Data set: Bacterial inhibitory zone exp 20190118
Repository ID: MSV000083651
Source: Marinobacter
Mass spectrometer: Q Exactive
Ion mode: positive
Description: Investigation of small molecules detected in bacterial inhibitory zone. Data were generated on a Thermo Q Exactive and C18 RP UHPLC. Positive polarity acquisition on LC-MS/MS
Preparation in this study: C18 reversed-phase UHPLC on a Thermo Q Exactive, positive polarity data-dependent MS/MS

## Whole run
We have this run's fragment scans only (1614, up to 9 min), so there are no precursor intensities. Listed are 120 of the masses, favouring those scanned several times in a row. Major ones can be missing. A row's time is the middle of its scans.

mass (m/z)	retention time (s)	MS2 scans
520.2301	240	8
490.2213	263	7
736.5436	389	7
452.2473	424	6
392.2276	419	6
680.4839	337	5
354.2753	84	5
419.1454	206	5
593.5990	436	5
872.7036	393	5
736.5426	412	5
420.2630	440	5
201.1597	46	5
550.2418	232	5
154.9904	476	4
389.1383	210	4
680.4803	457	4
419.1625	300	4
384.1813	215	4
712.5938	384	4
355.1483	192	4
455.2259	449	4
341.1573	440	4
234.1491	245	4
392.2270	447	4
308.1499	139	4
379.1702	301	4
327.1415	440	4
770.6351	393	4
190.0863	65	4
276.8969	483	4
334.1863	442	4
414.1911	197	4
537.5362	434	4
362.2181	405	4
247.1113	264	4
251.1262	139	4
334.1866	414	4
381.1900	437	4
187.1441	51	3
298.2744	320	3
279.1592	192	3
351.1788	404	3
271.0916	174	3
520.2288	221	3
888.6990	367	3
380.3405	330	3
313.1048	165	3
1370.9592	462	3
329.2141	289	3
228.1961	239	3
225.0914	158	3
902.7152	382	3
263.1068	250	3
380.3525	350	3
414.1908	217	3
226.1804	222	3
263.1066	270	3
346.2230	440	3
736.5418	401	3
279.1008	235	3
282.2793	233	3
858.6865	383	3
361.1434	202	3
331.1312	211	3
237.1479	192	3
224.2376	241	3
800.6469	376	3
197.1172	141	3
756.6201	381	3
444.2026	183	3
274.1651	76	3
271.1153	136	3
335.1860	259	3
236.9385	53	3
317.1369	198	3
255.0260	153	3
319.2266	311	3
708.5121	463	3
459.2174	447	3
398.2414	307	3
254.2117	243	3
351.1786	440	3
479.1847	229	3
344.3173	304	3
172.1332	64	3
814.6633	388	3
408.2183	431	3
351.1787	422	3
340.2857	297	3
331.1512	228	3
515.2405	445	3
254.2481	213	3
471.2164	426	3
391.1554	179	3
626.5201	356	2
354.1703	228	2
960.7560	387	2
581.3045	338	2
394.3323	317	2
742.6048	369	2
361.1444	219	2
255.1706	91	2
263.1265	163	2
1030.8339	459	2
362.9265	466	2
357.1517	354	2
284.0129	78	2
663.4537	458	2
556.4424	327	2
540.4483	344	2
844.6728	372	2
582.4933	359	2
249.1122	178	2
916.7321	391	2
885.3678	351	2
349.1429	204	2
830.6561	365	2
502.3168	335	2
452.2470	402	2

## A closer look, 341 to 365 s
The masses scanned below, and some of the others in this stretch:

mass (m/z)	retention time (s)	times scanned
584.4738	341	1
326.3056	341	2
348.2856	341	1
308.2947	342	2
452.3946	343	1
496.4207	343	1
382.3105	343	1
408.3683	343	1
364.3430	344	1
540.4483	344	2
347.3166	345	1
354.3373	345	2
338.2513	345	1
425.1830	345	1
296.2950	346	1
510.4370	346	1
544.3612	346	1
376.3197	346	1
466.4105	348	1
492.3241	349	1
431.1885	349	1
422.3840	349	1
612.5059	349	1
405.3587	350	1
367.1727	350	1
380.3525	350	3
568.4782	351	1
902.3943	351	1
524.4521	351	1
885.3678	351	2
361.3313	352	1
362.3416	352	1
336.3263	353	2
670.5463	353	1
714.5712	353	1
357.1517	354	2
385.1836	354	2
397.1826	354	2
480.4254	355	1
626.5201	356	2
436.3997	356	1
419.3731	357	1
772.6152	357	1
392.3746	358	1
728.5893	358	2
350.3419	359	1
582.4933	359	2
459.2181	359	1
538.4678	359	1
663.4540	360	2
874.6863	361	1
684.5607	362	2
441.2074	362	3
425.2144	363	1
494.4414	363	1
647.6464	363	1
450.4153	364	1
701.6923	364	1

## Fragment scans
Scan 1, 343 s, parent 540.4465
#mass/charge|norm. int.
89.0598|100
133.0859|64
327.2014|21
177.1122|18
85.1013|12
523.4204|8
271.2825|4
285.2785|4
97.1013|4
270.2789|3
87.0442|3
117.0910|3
[M+NH4]+ of C28H58O8; a weak lead is CCCCCCCCCCCCCCOCCOCCOCCOCCOCCOCCOCCO or something close to it. Class: Organooxygen compounds.
Peaks:
  523.4204 C28H59O8+ (loss of NH3)
  327.2014 C14H31O8+
  85.1013 C6H13+

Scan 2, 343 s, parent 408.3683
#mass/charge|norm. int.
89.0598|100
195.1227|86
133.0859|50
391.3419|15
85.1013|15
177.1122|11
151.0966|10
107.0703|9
[M+NH4]+ of C22H46O5; a weak lead is 2-[2-[2-(2-tetradecoxyethoxy)ethoxy]ethoxy]ethanol, CCCCCCCCCCCCCCOCCOCCOCCOCCO or something close to it. Class: Organooxygen compounds.
Peaks:
  391.3419 C22H47O5+ (loss of NH3)
  195.1227 C8H19O5+
  151.0966 C6H15O4+
  107.0703 C4H11O3+
  85.1013 C6H13+

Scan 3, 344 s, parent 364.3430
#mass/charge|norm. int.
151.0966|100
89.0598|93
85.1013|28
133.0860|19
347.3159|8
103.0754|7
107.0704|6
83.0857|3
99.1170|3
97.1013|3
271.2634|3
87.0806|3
[M+NH4]+ of C20H42O4; a weak lead is 2-[2-(2-tetradecoxyethoxy)ethoxy]ethanol, CCCCCCCCCCCCCCOCCOCCOCCO or something close to it. Class: Organooxygen compounds.
Peaks:
  347.3159 C20H43O4+ (loss of NH3)
  151.0966 C6H15O4+
  107.0704 C4H11O3+
  103.0754 C5H11O2+
  85.1013 C6H13+

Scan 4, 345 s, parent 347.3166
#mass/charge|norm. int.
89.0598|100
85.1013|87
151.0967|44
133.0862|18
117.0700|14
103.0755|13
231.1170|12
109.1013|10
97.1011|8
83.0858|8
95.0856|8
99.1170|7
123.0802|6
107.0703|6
Appears at about the same time as scan 3, and the two masses fit one molecule, C20H42O4, as [M+NH4]+ there and [M+H]+ here. [M+H]+ of C20H42O4; a weak lead is 2-[2-(2-tetradecoxyethoxy)ethoxy]ethanol, CCCCCCCCCCCCCCOCCOCCOCCO or something close to it. Class: Organooxygen compounds.
Peaks:
  151.0967 C6H15O4+
  123.0802 C8H11O+
  109.1013 C8H13+
  107.0703 C4H11O3+
  103.0755 C5H11O2+
  99.1170 C7H15+
  97.1011 C7H13+
  95.0856 C7H11+
  85.1013 C6H13+
  83.0858 C6H11+

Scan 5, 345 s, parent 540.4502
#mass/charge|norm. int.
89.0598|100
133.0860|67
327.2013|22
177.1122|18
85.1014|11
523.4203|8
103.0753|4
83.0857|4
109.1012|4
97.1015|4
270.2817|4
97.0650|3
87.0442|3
[M+NH4]+ of C28H58O8; a weak lead is CCCCCCCCCCCCCCOCCOCCOCCOCCOCCOCCOCCO or something close to it. Class: Organooxygen compounds.
Peaks:
  523.4203 C28H59O8+ (loss of NH3)
  327.2013 C14H31O8+
  109.1012 C8H13+
  103.0753 C5H11O2+
  97.1015 C7H13+
  85.1014 C6H13+
  83.0857 C6H11+

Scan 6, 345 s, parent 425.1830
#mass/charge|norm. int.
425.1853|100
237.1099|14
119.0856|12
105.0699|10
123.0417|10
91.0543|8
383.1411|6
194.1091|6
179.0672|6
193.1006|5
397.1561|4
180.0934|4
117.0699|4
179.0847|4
Low-mass fragments fit 119.0856 C9H11+, 117.0699 C9H9+, 105.0699 C8H9+, 91.0543 C7H7+. Formula candidates: C22H25N4O5+ 0.09.

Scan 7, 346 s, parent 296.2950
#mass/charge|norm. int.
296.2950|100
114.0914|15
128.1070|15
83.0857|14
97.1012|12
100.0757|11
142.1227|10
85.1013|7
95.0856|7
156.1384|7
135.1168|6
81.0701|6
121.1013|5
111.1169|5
C19H38NO+; most likely C19H37NO as [M+H]+. No structure assigned.
Peaks:
  296.2950 precursor
  156.1384 C9H18NO+
  142.1227 C8H16NO+
  135.1168 C10H15+
  128.1070 C7H14NO+
  121.1013 C9H13+
  114.0914 C6H12NO+
  111.1169 C8H15+
  100.0757 C5H10NO+
  97.1012 C7H13+
  95.0856 C7H11+
  85.1013 C6H13+
  83.0857 C6H11+
  81.0701 C6H9+

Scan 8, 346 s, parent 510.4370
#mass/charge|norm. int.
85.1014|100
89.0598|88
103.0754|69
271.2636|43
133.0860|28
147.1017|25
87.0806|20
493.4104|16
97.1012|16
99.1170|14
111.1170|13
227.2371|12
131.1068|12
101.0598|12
C27H60NO7+; most likely C27H56O7 as [M+NH4]+. No structure assigned. Class: Organooxygen compounds.
Peaks:
  493.4104 C27H57O7+ (loss of NH3)
  271.2636 C17H35O2+
  227.2371 C15H31O+
  147.1017 C7H15O3+
  131.1068 C7H15O2+
  111.1170 C8H15+
  103.0754 C5H11O2+
  101.0598 C5H9O2+
  99.1170 C7H15+
  97.1012 C7H13+
  87.0806 C5H11O+
  85.1014 C6H13+

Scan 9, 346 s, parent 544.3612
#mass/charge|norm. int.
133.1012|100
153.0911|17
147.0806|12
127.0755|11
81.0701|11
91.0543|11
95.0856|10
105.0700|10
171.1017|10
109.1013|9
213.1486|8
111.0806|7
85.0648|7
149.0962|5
Tentative composition C32H50NO6+. This scan alone may not settle the call.
Peaks:
  213.1486 C12H21O3+
  171.1017 C9H15O3+
  153.0911 C9H13O2+
  149.0962 C10H13O+
  147.0806 C10H11O+
  133.1012 C10H13+
  127.0755 C7H11O2+
  111.0806 C7H11O+
  109.1013 C8H13+
  105.0700 C8H9+
  95.0856 C7H11+
  91.0543 C7H7+
  85.0648 C5H9O+
  81.0701 C6H9+

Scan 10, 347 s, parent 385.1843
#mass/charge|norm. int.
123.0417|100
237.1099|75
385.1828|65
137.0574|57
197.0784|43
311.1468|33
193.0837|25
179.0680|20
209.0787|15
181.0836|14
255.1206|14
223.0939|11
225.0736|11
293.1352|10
Tentative composition C17H30NaO8+.
Peaks:
  385.1828 precursor
  311.1468 C14H24NaO6+ (loss of C3H6O2)
  293.1352 C14H22NaO5+ (loss of C3H8O3)
  255.1206 C11H20NaO5+
  237.1099 C11H18NaO4+
  225.0736 C9H14NaO5+
  223.0939 C10H16NaO4+
  209.0787 C9H14NaO4+
  197.0784 C8H14NaO4+
  193.0837 C9H14NaO3+
  181.0836 C8H14NaO3+
  179.0680 C8H12NaO3+
  137.0574 C6H10NaO2+
  123.0417 C5H8NaO2+

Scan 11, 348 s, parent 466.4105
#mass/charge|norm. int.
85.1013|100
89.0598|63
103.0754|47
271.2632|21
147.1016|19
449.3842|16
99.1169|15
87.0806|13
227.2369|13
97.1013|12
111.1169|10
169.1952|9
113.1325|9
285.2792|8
C25H56NO6+; most likely C25H52O6 as [M+NH4]+. No structure assigned.
Possible structures for C25H52O6 [M+NH4]+ (probability):
  CCCCCCCCCCCCOCC(C)OCC(C)OCC(C)OCCOCCO (14%)
  not listed (86%)
Peaks:
  449.3842 C25H53O6+ (loss of NH3)
  227.2369 C15H31O+
  169.1952 C12H25+
  147.1016 C7H15O3+
  113.1325 C8H17+
  111.1169 C8H15+
  103.0754 C5H11O2+
  99.1169 C7H15+
  97.1013 C7H13+
  87.0806 C5H11O+
  85.1013 C6H13+

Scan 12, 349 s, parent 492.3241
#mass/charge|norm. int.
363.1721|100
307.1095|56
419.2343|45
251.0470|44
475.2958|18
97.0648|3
Tentatively bis(2,4-ditert-butylphenyl) hydrogen phosphate, CC(C)(C)c1ccc(OP(=O)(O)Oc2ccc(C(C)(C)C)cc2C(C)(C)C)c(C(C)(C)C)c1 (C28H43O4P, [M+NH4]+). Class: Organic phosphoric acids and derivatives.
Possible structures for C28H43O4P [M+NH4]+ (probability):
  bis(2,4-ditert-butylphenyl) hydrogen phosphate, CC(C)(C)c1ccc(OP(=O)(O)Oc2ccc(C(C)(C)C)cc2C(C)(C)C)c(C(C)(C)C)c1 (63%)
  bis(2,6-ditert-butylphenyl) hydrogen phosphate, CC(C)(C)c1cccc(C(C)(C)C)c1OP(=O)(O)Oc1c(C(C)(C)C)cccc1C(C)(C)C (4%)
  bis(3,5-ditert-butylphenyl) hydrogen phosphate, CC(C)(C)c1cc(OP(=O)(O)Oc2cc(C(C)(C)C)cc(C(C)(C)C)c2)cc(C(C)(C)C)c1 (3%)
  not listed (30%)
Peaks:
  475.2958 C28H44O4P+ (loss of NH3)
  419.2343 C24H36O4P+ (loss of C4H11N)
  363.1721 C20H28O4P+
  307.1095 C16H20O4P+
  251.0470 C12H12O4P+

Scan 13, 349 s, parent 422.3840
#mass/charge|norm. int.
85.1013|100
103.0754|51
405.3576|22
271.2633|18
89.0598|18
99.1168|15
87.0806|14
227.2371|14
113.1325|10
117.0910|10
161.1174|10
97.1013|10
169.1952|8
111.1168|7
C23H52NO5+; most likely C23H48O5 as [M+NH4]+. No structure assigned. Class: Organooxygen compounds.
Possible structures for C23H48O5 [M+NH4]+ (probability):
  CCCCCCCCCCCCOCCOCC(C)OCC(C)OCC(C)O (in silico) (17%)
  not listed (83%)
Peaks:
  405.3576 C23H49O5+ (loss of NH3)
  227.2371 C15H31O+
  169.1952 C12H25+
  161.1174 C8H17O3+
  117.0910 C6H13O2+
  113.1325 C8H17+
  111.1168 C8H15+
  103.0754 C5H11O2+
  99.1168 C7H15+
  97.1013 C7H13+
  87.0806 C5H11O+
  85.1013 C6H13+

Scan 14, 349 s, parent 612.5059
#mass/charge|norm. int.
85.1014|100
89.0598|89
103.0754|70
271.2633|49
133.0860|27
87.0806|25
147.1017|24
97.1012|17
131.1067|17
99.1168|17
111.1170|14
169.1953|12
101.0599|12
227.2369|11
Tentative composition C32H70NO9+.
Possible structures for C32H66O9 [M+NH4]+ (probability):
  CCCCCCCCCCCCOCC(C)OCC(C)OCC(C)OCC(C)OCCOCCOCCOCCO (10%)
  not listed (90%)
Peaks:
  271.2633 C17H35O2+
  227.2369 C15H31O+
  169.1953 C12H25+
  147.1017 C7H15O3+
  131.1067 C7H15O2+
  111.1170 C8H15+
  103.0754 C5H11O2+
  101.0599 C5H9O2+
  99.1168 C7H15+
  97.1012 C7H13+
  87.0806 C5H11O+
  85.1014 C6H13+

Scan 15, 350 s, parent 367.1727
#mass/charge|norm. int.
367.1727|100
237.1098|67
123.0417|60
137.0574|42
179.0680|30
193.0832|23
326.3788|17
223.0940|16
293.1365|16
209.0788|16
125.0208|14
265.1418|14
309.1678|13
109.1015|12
C17H28NaO7+; most likely C17H28O7 as [M+Na]+. No structure assigned.
Peaks:
  367.1727 precursor
  237.1098 C11H18NaO4+
  223.0940 C10H16NaO4+
  209.0788 C9H14NaO4+
  193.0832 C9H14NaO3+
  179.0680 C8H12NaO3+
  137.0574 C6H10NaO2+
  125.0208 C4H6NaO3+
  123.0417 C5H8NaO2+
  109.1015 C8H13+

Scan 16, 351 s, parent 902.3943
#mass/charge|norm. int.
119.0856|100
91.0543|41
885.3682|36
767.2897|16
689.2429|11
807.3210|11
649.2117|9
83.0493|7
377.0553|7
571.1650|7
Likely CC(C)(c1ccccc1)c1ccc(OP2(=O)OCC3(CO2)COP(=O)(Oc2ccc(C(C)(C)c4ccccc4)cc2C(C)(C)c2ccccc2)OC3)c(C(C)(C)c2ccccc2)c1 (C53H58O8P2, [M+NH4]+).
Peaks:
  885.3682 C53H59O8P2+ (loss of NH3)
  807.3210 C47H53O8P2+ (loss of C6H9N)
  767.2897 C44H49O8P2+
  689.2429 C38H43O8P2+
  119.0856 C9H11+ (piece *C(C)(C)c1ccccc1)
  91.0543 C7H7+
  83.0493 C5H7O+

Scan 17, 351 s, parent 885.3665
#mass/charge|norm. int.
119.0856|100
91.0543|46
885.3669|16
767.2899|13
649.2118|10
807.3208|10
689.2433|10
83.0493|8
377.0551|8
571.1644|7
Appears at about the same time as scan 16, and the two masses fit one molecule, C53H58O8P2, as [M+NH4]+ there and [M+H]+ here. Without that clue: Neutral losses: C6H6 to 807.3208. Low-mass fragments fit 119.0856 C9H11+, 91.0543 C7H7+.

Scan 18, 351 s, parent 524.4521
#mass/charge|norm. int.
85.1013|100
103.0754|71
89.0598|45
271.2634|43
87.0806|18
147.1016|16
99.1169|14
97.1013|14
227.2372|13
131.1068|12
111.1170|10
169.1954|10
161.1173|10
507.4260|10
[M+NH4]+ of C28H58O7; a weak lead is CCCCCCCCCCCCOCC(C)OCC(C)OCC(C)OCC(C)OCCOCCO or something close to it. Class: Organooxygen compounds.
Possible structures for C28H58O7 [M+NH4]+ (probability):
  CCCCCCCCCCCCOCC(C)OCC(C)OCC(C)OCC(C)OCCOCCO (27%)
  not listed (73%)
Peaks:
  507.4260 C28H59O7+ (loss of NH3)
  271.2634 C17H35O2+
  227.2372 C15H31O+
  169.1954 C12H25+
  161.1173 C8H17O3+
  147.1016 C7H15O3+
  131.1068 C7H15O2+
  111.1170 C8H15+
  103.0754 C5H11O2+
  99.1169 C7H15+
  97.1013 C7H13+
  87.0806 C5H11O+
  85.1013 C6H13+

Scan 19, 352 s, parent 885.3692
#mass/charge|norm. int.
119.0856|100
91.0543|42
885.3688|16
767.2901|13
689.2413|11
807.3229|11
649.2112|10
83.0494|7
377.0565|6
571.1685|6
Elutes with scan 16, and together they fit one molecule, C53H58O8P2, as [M+NH4]+ there and [M+H]+ here. Without that clue: Neutral losses: C6H6 to 807.3229. Low-mass fragments fit 119.0856 C9H11+, 91.0543 C7H7+.

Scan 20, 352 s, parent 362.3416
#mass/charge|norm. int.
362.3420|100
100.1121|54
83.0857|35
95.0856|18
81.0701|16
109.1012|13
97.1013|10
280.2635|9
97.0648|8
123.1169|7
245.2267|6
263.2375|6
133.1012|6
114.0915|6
Ion formula C24H44NO+; adduct and structure open.
Peaks:
  362.3420 precursor
  280.2635 C18H34NO+ (loss of C6H10)
  263.2375 C18H31O+ (loss of C6H13N)
  245.2267 C18H29+
  133.1012 C10H13+
  123.1169 C9H15+
  114.0915 C6H12NO+
  109.1012 C8H13+
  100.1121 C6H14N+
  97.1013 C7H13+
  97.0648 C6H9O+
  95.0856 C7H11+
  83.0857 C6H11+
  81.0701 C6H9+

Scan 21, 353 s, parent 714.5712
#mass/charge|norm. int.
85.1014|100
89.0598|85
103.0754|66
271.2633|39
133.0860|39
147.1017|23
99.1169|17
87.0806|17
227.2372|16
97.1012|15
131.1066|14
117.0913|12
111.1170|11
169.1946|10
C37H80NO11+; most likely C37H76O11 as [M+NH4]+. No structure assigned. Class: Organooxygen compounds.
Possible structures for C37H76O11 [M+NH4]+ (probability):
  CCCCCCCCCCCCOCC(C)OCC(C)OCC(C)OCC(C)OCC(C)OCCOCCOCCOCCOCCO (14%)
  not listed (86%)
Peaks:
  271.2633 C17H35O2+
  227.2372 C15H31O+
  169.1946 C12H25+
  147.1017 C7H15O3+
  131.1066 C7H15O2+
  117.0913 C6H13O2+
  111.1170 C8H15+
  103.0754 C5H11O2+
  99.1169 C7H15+
  97.1012 C7H13+
  87.0806 C5H11O+
  85.1014 C6H13+

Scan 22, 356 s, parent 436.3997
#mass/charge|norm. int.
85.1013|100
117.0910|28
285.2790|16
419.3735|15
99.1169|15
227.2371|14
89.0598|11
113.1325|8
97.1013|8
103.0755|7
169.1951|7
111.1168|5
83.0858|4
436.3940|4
[M+NH4]+ of C24H50O5; a weak lead is 2-[2-[2-(2-hexadecoxyethoxy)ethoxy]ethoxy]ethanol, CCCCCCCCCCCCCCCCOCCOCCOCCOCCO or something close to it. Class: Organooxygen compounds.
Possible structures for C24H50O5 [M+NH4]+ (probability):
  2-[2-[2-(2-hexadecoxyethoxy)ethoxy]ethoxy]ethanol, CCCCCCCCCCCCCCCCOCCOCCOCCOCCO (43%)
  CCCCCCCCCCCCOCC(C)OCC(C)OCC(C)OCC(C)O (8%)
  CCCCCCCCCCCCCCCOCC(C)OCCOCCOCCO (in silico) (3%)
  not listed (46%)
Peaks:
  419.3735 C24H51O5+ (loss of NH3)
  227.2371 C15H31O+
  169.1951 C12H25+
  117.0910 C6H13O2+
  113.1325 C8H17+
  111.1168 C8H15+
  103.0755 C5H11O2+
  99.1169 C7H15+
  97.1013 C7H13+
  85.1013 C6H13+
  83.0858 C6H11+

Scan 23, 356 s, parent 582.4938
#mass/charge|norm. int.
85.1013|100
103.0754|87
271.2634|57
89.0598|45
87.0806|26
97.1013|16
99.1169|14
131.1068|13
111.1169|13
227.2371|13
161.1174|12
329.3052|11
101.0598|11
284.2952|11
[M+NH4]+ of C31H64O8; a weak lead is CCCCCCCCCCCCOCC(C)OCC(C)OCC(C)OCC(C)OCC(C)OCCOCCO or something close to it. Class: Organooxygen compounds.
Possible structures for C31H64O8 [M+NH4]+ (probability):
  CCCCCCCCCCCCOCC(C)OCC(C)OCC(C)OCC(C)OCC(C)OCCOCCO (35%)
  not listed (65%)
Peaks:
  284.2952 C18H38NO+
  271.2634 C17H35O2+
  227.2371 C15H31O+
  161.1174 C8H17O3+
  131.1068 C7H15O2+
  111.1169 C8H15+
  103.0754 C5H11O2+
  101.0598 C5H9O2+
  99.1169 C7H15+
  97.1013 C7H13+
  87.0806 C5H11O+
  85.1013 C6H13+

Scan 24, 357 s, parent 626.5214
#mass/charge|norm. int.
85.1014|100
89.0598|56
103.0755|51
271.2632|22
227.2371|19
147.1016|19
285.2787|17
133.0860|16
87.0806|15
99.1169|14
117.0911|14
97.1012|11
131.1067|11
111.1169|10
[M+NH4]+ of C33H68O9; a weak lead is CCCCCCCCCCCCOCC(C)OCC(C)OCC(C)OCC(C)OCC(C)OCCOCCOCCO or something close to it. Class: Organooxygen compounds.
Possible structures for C33H68O9 [M+NH4]+ (probability):
  CCCCCCCCCCCCOCC(C)OCC(C)OCC(C)OCC(C)OCC(C)OCCOCCOCCO (27%)
  not listed (73%)
Peaks:
  285.2787 C18H37O2+
  271.2632 C17H35O2+
  227.2371 C15H31O+
  147.1016 C7H15O3+
  131.1067 C7H15O2+
  117.0911 C6H13O2+
  111.1169 C8H15+
  103.0755 C5H11O2+
  99.1169 C7H15+
  97.1012 C7H13+
  87.0806 C5H11O+
  85.1014 C6H13+

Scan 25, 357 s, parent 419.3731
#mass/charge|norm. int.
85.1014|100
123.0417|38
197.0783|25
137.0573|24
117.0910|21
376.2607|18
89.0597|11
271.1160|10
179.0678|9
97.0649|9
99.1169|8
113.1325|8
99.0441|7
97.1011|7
Elutes with scan 22, and together they fit one molecule, C24H50O5, as [M+NH4]+ there and [M+H]+ here. The ion is then C24H51O5+.
Peaks:
  117.0910 C6H13O2+
  113.1325 C8H17+
  99.1169 C7H15+
  99.0441 C5H7O2+
  97.1011 C7H13+
  97.0649 C6H9O+
  85.1014 C6H13+

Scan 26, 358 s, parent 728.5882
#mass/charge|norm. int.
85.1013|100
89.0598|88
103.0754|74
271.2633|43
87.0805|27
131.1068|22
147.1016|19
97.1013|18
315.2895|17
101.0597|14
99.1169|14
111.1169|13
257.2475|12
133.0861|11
[M+NH4]+ of C38H78O11; a weak lead is CCCCCCCCCCCCOCC(C)OCC(C)OCC(C)OCC(C)OCC(C)OCC(C)OCCOCCOCCOCCO or something close to it. Class: Organooxygen compounds.
Peaks:
  315.2895 C19H39O3+
  271.2633 C17H35O2+
  257.2475 C16H33O2+
  147.1016 C7H15O3+
  131.1068 C7H15O2+
  111.1169 C8H15+
  103.0754 C5H11O2+
  101.0597 C5H9O2+
  99.1169 C7H15+
  97.1013 C7H13+
  87.0805 C5H11O+
  85.1013 C6H13+

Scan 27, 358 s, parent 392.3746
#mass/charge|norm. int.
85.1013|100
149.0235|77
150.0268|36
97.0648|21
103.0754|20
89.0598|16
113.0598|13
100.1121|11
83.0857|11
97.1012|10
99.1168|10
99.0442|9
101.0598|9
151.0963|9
Low-mass fragments fit 100.1121 C6H14N+, 99.1168 C7H15+, 97.1012 C7H13+, 89.0598 C4H9O2+, 85.1013 C6H13+, 83.0857 C6H11+.

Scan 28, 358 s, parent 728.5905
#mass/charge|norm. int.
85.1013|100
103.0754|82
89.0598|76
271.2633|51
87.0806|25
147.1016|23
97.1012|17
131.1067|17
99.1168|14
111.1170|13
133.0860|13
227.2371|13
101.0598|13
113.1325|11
[M+NH4]+ of C38H78O11; a weak lead is CCCCCCCCCCCCOCC(C)OCC(C)OCC(C)OCC(C)OCC(C)OCC(C)OCCOCCOCCOCCO or something close to it. Class: Organooxygen compounds.
Peaks:
  271.2633 C17H35O2+
  227.2371 C15H31O+
  147.1016 C7H15O3+
  131.1067 C7H15O2+
  113.1325 C8H17+
  111.1170 C8H15+
  103.0754 C5H11O2+
  101.0598 C5H9O2+
  99.1168 C7H15+
  97.1012 C7H13+
  87.0806 C5H11O+
  85.1013 C6H13+

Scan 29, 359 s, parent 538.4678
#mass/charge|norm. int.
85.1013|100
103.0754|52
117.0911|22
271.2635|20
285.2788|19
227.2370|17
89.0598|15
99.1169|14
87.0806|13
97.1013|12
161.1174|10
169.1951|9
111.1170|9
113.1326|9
C29H64NO7+; most likely C29H60O7 as [M+NH4]+. No structure assigned. Class: Organooxygen compounds.
Peaks:
  285.2788 C18H37O2+
  271.2635 C17H35O2+
  227.2370 C15H31O+
  169.1951 C12H25+
  161.1174 C8H17O3+
  117.0911 C6H13O2+
  113.1326 C8H17+
  111.1170 C8H15+
  103.0754 C5H11O2+
  99.1169 C7H15+
  97.1013 C7H13+
  87.0806 C5H11O+
  85.1013 C6H13+

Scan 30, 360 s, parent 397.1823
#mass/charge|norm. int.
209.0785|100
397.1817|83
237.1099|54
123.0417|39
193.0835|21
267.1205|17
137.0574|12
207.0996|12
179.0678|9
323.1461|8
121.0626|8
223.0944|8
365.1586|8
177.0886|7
C18H30NaO8+; most likely C18H30O8 as [M+Na]+. No structure assigned.
Peaks:
  397.1817 precursor
  365.1586 C17H26NaO7+ (loss of CH4O)
  323.1461 C15H24NaO6+ (loss of C3H6O2)
  267.1205 C12H20NaO5+
  237.1099 C11H18NaO4+
  223.0944 C10H16NaO4+
  209.0785 C9H14NaO4+
  207.0996 C10H16NaO3+
  193.0835 C9H14NaO3+
  179.0678 C8H12NaO3+
  177.0886 C9H14NaO2+
  137.0574 C6H10NaO2+
  123.0417 C5H8NaO2+
  121.0626 C6H10NaO+

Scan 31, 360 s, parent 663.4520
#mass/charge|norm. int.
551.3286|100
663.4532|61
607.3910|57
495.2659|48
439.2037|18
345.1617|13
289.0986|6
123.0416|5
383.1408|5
C42H63O4P, seen as [M+H]+. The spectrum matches Tris(2,4-di-tert-butylphenyl)phosphate, CC(C)(C)c1ccc(OP(=O)(Oc2ccc(C(C)(C)C)cc2C(C)(C)C)Oc2ccc(C(C)(C)C)cc2C(C)(C)C)c(C(C)(C)C)c1 (MSI level 2). A positional isomer or stereoisomer could give the same spectrum. Belongs to Organic acids and derivatives / Organic phosphoric acids and derivatives.
Peaks:
  663.4532 precursor
  607.3910 C38H56O4P+ (loss of C4H8)
  551.3286 C34H48O4P+
  495.2659 C30H40O4P+
  439.2037 C26H32O4P+
  383.1408 C22H24O4P+

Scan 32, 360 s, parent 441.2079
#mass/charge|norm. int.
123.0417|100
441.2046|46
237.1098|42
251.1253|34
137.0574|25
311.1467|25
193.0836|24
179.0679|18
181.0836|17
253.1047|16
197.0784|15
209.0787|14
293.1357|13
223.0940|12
C20H34NaO9+; most likely C20H34O9 as [M+Na]+. No structure assigned.
Peaks:
  441.2046 precursor
  311.1467 C14H24NaO6+
  293.1357 C14H22NaO5+
  253.1047 C11H18NaO5+
  251.1253 C12H20NaO4+
  237.1098 C11H18NaO4+
  223.0940 C10H16NaO4+
  209.0787 C9H14NaO4+
  197.0784 C8H14NaO4+
  193.0836 C9H14NaO3+
  181.0836 C8H14NaO3+
  179.0679 C8H12NaO3+
  137.0574 C6H10NaO2+
  123.0417 C5H8NaO2+

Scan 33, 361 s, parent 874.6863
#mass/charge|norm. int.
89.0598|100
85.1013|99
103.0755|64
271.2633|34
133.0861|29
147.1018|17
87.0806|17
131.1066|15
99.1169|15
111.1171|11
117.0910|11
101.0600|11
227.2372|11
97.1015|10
C45H96NO14+; most likely C45H92O14 as [M+NH4]+. No structure assigned. Class: Organooxygen compounds.
Peaks:
  271.2633 C17H35O2+
  227.2372 C15H31O+
  147.1018 C7H15O3+
  133.0861 C6H13O3+
  131.1066 C7H15O2+
  117.0910 C6H13O2+
  111.1171 C8H15+
  103.0755 C5H11O2+
  101.0600 C5H9O2+
  99.1169 C7H15+
  97.1015 C7H13+
  89.0598 C4H9O2+
  87.0806 C5H11O+
  85.1013 C6H13+

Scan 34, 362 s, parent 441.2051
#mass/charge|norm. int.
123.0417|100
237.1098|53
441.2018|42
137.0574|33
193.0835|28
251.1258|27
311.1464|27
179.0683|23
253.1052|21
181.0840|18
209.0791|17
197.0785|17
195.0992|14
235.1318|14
Probably not a sample metabolite as such: magnesium adduct ion, MgC17H34N2O8Na+.

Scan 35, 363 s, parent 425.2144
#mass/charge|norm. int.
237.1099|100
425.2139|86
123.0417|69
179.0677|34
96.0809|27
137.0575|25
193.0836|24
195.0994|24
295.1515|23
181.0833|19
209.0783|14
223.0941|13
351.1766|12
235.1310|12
C20H34NaO8+; most likely C20H34O8 as [M+Na]+. No structure assigned.
Peaks:
  425.2139 precursor
  351.1766 C17H28NaO6+ (loss of C3H6O2)
  295.1515 C14H24NaO5+
  237.1099 C11H18NaO4+
  235.1310 C12H20NaO3+
  223.0941 C10H16NaO4+
  209.0783 C9H14NaO4+
  195.0994 C9H16NaO3+
  193.0836 C9H14NaO3+
  181.0833 C8H14NaO3+
  179.0677 C8H12NaO3+
  137.0575 C6H10NaO2+
  123.0417 C5H8NaO2+

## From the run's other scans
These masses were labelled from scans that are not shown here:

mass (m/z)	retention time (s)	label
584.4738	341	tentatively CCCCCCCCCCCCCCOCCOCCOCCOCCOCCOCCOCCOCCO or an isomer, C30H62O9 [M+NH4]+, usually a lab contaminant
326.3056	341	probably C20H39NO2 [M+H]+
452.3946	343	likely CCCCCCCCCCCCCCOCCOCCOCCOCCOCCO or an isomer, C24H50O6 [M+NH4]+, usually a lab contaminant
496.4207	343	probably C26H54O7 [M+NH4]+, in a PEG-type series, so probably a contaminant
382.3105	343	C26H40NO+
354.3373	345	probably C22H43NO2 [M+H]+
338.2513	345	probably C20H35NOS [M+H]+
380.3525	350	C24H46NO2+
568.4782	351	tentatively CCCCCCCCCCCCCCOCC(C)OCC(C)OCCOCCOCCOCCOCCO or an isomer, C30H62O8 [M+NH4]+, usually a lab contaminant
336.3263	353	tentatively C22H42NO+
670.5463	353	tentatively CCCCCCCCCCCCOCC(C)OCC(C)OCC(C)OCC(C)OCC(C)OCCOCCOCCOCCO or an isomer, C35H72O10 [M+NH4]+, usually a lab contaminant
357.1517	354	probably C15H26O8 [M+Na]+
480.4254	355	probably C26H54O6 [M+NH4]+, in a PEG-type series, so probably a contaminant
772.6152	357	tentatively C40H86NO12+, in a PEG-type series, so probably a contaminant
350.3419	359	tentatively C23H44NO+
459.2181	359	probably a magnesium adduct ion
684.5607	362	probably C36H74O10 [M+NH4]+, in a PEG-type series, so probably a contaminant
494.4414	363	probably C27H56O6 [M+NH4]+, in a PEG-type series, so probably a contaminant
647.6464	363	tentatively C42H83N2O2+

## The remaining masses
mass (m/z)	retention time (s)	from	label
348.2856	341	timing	probably [M+Na]+ of the molecule that gives 326.3056 (C20H39NO2)
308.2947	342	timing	probably [M+H-H2O]+ of the molecule that gives 326.3056 (C20H39NO2)
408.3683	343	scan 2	tentatively 2-[2-[2-(2-tetradecoxyethoxy)ethoxy]ethoxy]ethanol or an isomer, C22H46O5 [M+NH4]+, usually a lab contaminant
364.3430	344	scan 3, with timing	probably [M+NH4]+ of the molecule that gives 347.3166 (tentatively 2-[2-(2-tetradecoxyethoxy)ethoxy]ethanol or an isomer), usually a lab contaminant
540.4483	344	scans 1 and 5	tentatively CCCCCCCCCCCCCCOCCOCCOCCOCCOCCOCCOCCO or an isomer, C28H58O8 [M+NH4]+, usually a lab contaminant
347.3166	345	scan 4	tentatively 2-[2-(2-tetradecoxyethoxy)ethoxy]ethanol or an isomer, C20H42O4 [M+H]+, usually a lab contaminant
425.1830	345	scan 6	no label
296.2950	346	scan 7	probably C19H37NO [M+H]+
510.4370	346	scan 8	probably C27H56O7 [M+NH4]+
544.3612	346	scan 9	tentatively C32H50NO6+
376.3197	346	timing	probably [M+Na]+ of the molecule that gives 354.3373 (C22H43NO2)
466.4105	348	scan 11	probably C25H52O6 [M+NH4]+
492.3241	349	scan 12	tentatively bis(2,4-ditert-butylphenyl) hydrogen phosphate, C28H43O4P [M+NH4]+, usually a lab contaminant
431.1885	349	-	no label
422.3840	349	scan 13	probably C23H48O5 [M+NH4]+
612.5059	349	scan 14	tentatively C32H70NO9+, in a PEG-type series, so probably a contaminant
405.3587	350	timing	probably [M+H]+ of the molecule that gives 422.3840 (C23H48O5)
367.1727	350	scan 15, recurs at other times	probably C17H28O7 [M+Na]+ (perhaps background, or a peak's tail)
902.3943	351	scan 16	likely CC(C)(c1ccccc1)c1ccc(OP2(=O)OCC3(CO2)COP(=O)(Oc2ccc(C(C)(C)c4ccccc4)cc2C(C)(C)c2ccccc2)OC3)c(C(C)(C)c2ccccc2)c1, C53H58O8P2 [M+NH4]+, usually a lab contaminant
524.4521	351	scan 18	tentatively CCCCCCCCCCCCOCC(C)OCC(C)OCC(C)OCC(C)OCCOCCO or an isomer, C28H58O7 [M+NH4]+, usually a lab contaminant
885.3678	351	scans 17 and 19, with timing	probably [M+H]+ of the molecule that gives 902.3943 (C53H58O8P2), usually a lab contaminant
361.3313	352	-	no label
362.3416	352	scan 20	C24H44NO+
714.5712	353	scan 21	probably C37H76O11 [M+NH4]+, in a PEG-type series, so probably a contaminant
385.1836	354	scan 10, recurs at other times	tentatively C17H30NaO8+ (perhaps background, or a peak's tail)
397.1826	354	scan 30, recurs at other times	probably C18H30O8 [M+Na]+ (perhaps background, or a peak's tail)
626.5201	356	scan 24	tentatively CCCCCCCCCCCCOCC(C)OCC(C)OCC(C)OCC(C)OCC(C)OCCOCCOCCO or an isomer, C33H68O9 [M+NH4]+, usually a lab contaminant
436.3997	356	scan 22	tentatively 2-[2-[2-(2-hexadecoxyethoxy)ethoxy]ethoxy]ethanol or an isomer, C24H50O5 [M+NH4]+, usually a lab contaminant
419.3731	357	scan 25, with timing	probably [M+H]+ of the molecule that gives 436.3997 (C24H50O5), usually a lab contaminant
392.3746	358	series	probably a PEG-type polymer or detergent, in a series 44.026 Da apart in neutral mass
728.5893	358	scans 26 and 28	tentatively CCCCCCCCCCCCOCC(C)OCC(C)OCC(C)OCC(C)OCC(C)OCC(C)OCCOCCOCCOCCO or an isomer, C38H78O11 [M+NH4]+, usually a lab contaminant
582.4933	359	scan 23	tentatively CCCCCCCCCCCCOCC(C)OCC(C)OCC(C)OCC(C)OCC(C)OCCOCCO or an isomer, C31H64O8 [M+NH4]+, usually a lab contaminant
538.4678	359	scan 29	probably C29H60O7 [M+NH4]+, in a PEG-type series, so probably a contaminant
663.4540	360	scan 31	putatively Tris(2,4-di-tert-butylphenyl)phosphate, C42H63O4P [M+H]+, usually a lab contaminant
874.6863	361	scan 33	probably C45H92O14 [M+NH4]+, in a PEG-type series, so probably a contaminant
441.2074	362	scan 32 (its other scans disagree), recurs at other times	probably C20H34O9 [M+Na]+ (perhaps background, or a peak's tail)
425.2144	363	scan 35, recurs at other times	probably C20H34O8 [M+Na]+ (perhaps background, or a peak's tail)
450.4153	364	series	probably a PEG-type polymer or detergent, in a series 44.026 Da apart in neutral mass
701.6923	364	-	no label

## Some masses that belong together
- At 341 s, 3 masses probably come from one molecule, C20H39NO2: 326.3056 [M+H]+, 348.2856 [M+Na]+ and 308.2947 [M+H-H2O]+.
- At 345 s, 2 masses probably come from one molecule, tentatively 2-[2-(2-tetradecoxyethoxy)ethoxy]ethanol or an isomer (C20H42O4), usually a lab contaminant: 347.3166 [M+H]+ and 364.3430 [M+NH4]+.
- At 345 s, 2 masses probably come from one molecule, C22H43NO2: 354.3373 [M+H]+ and 376.3197 [M+Na]+.
- At 349 s, 2 masses probably come from one molecule, C23H48O5: 422.3840 [M+NH4]+ and 405.3587 [M+H]+.
- At 351 s, 2 masses probably come from one molecule, likely CC(C)(c1ccccc1)c1ccc(OP2(=O)OCC3(CO2)COP(=O)(Oc2ccc(C(C)(C)c4ccccc4)cc2C(C)(C)c2ccccc2)OC3)c(C(C)(C)c2ccccc2)c1 (C53H58O8P2), usually a lab contaminant: 902.3943 [M+NH4]+ and 885.3678 [M+H]+.
- At 356 s, 2 masses probably come from one molecule, tentatively 2-[2-[2-(2-hexadecoxyethoxy)ethoxy]ethoxy]ethanol or an isomer (C24H50O5), usually a lab contaminant: 436.3997 [M+NH4]+ and 419.3731 [M+H]+.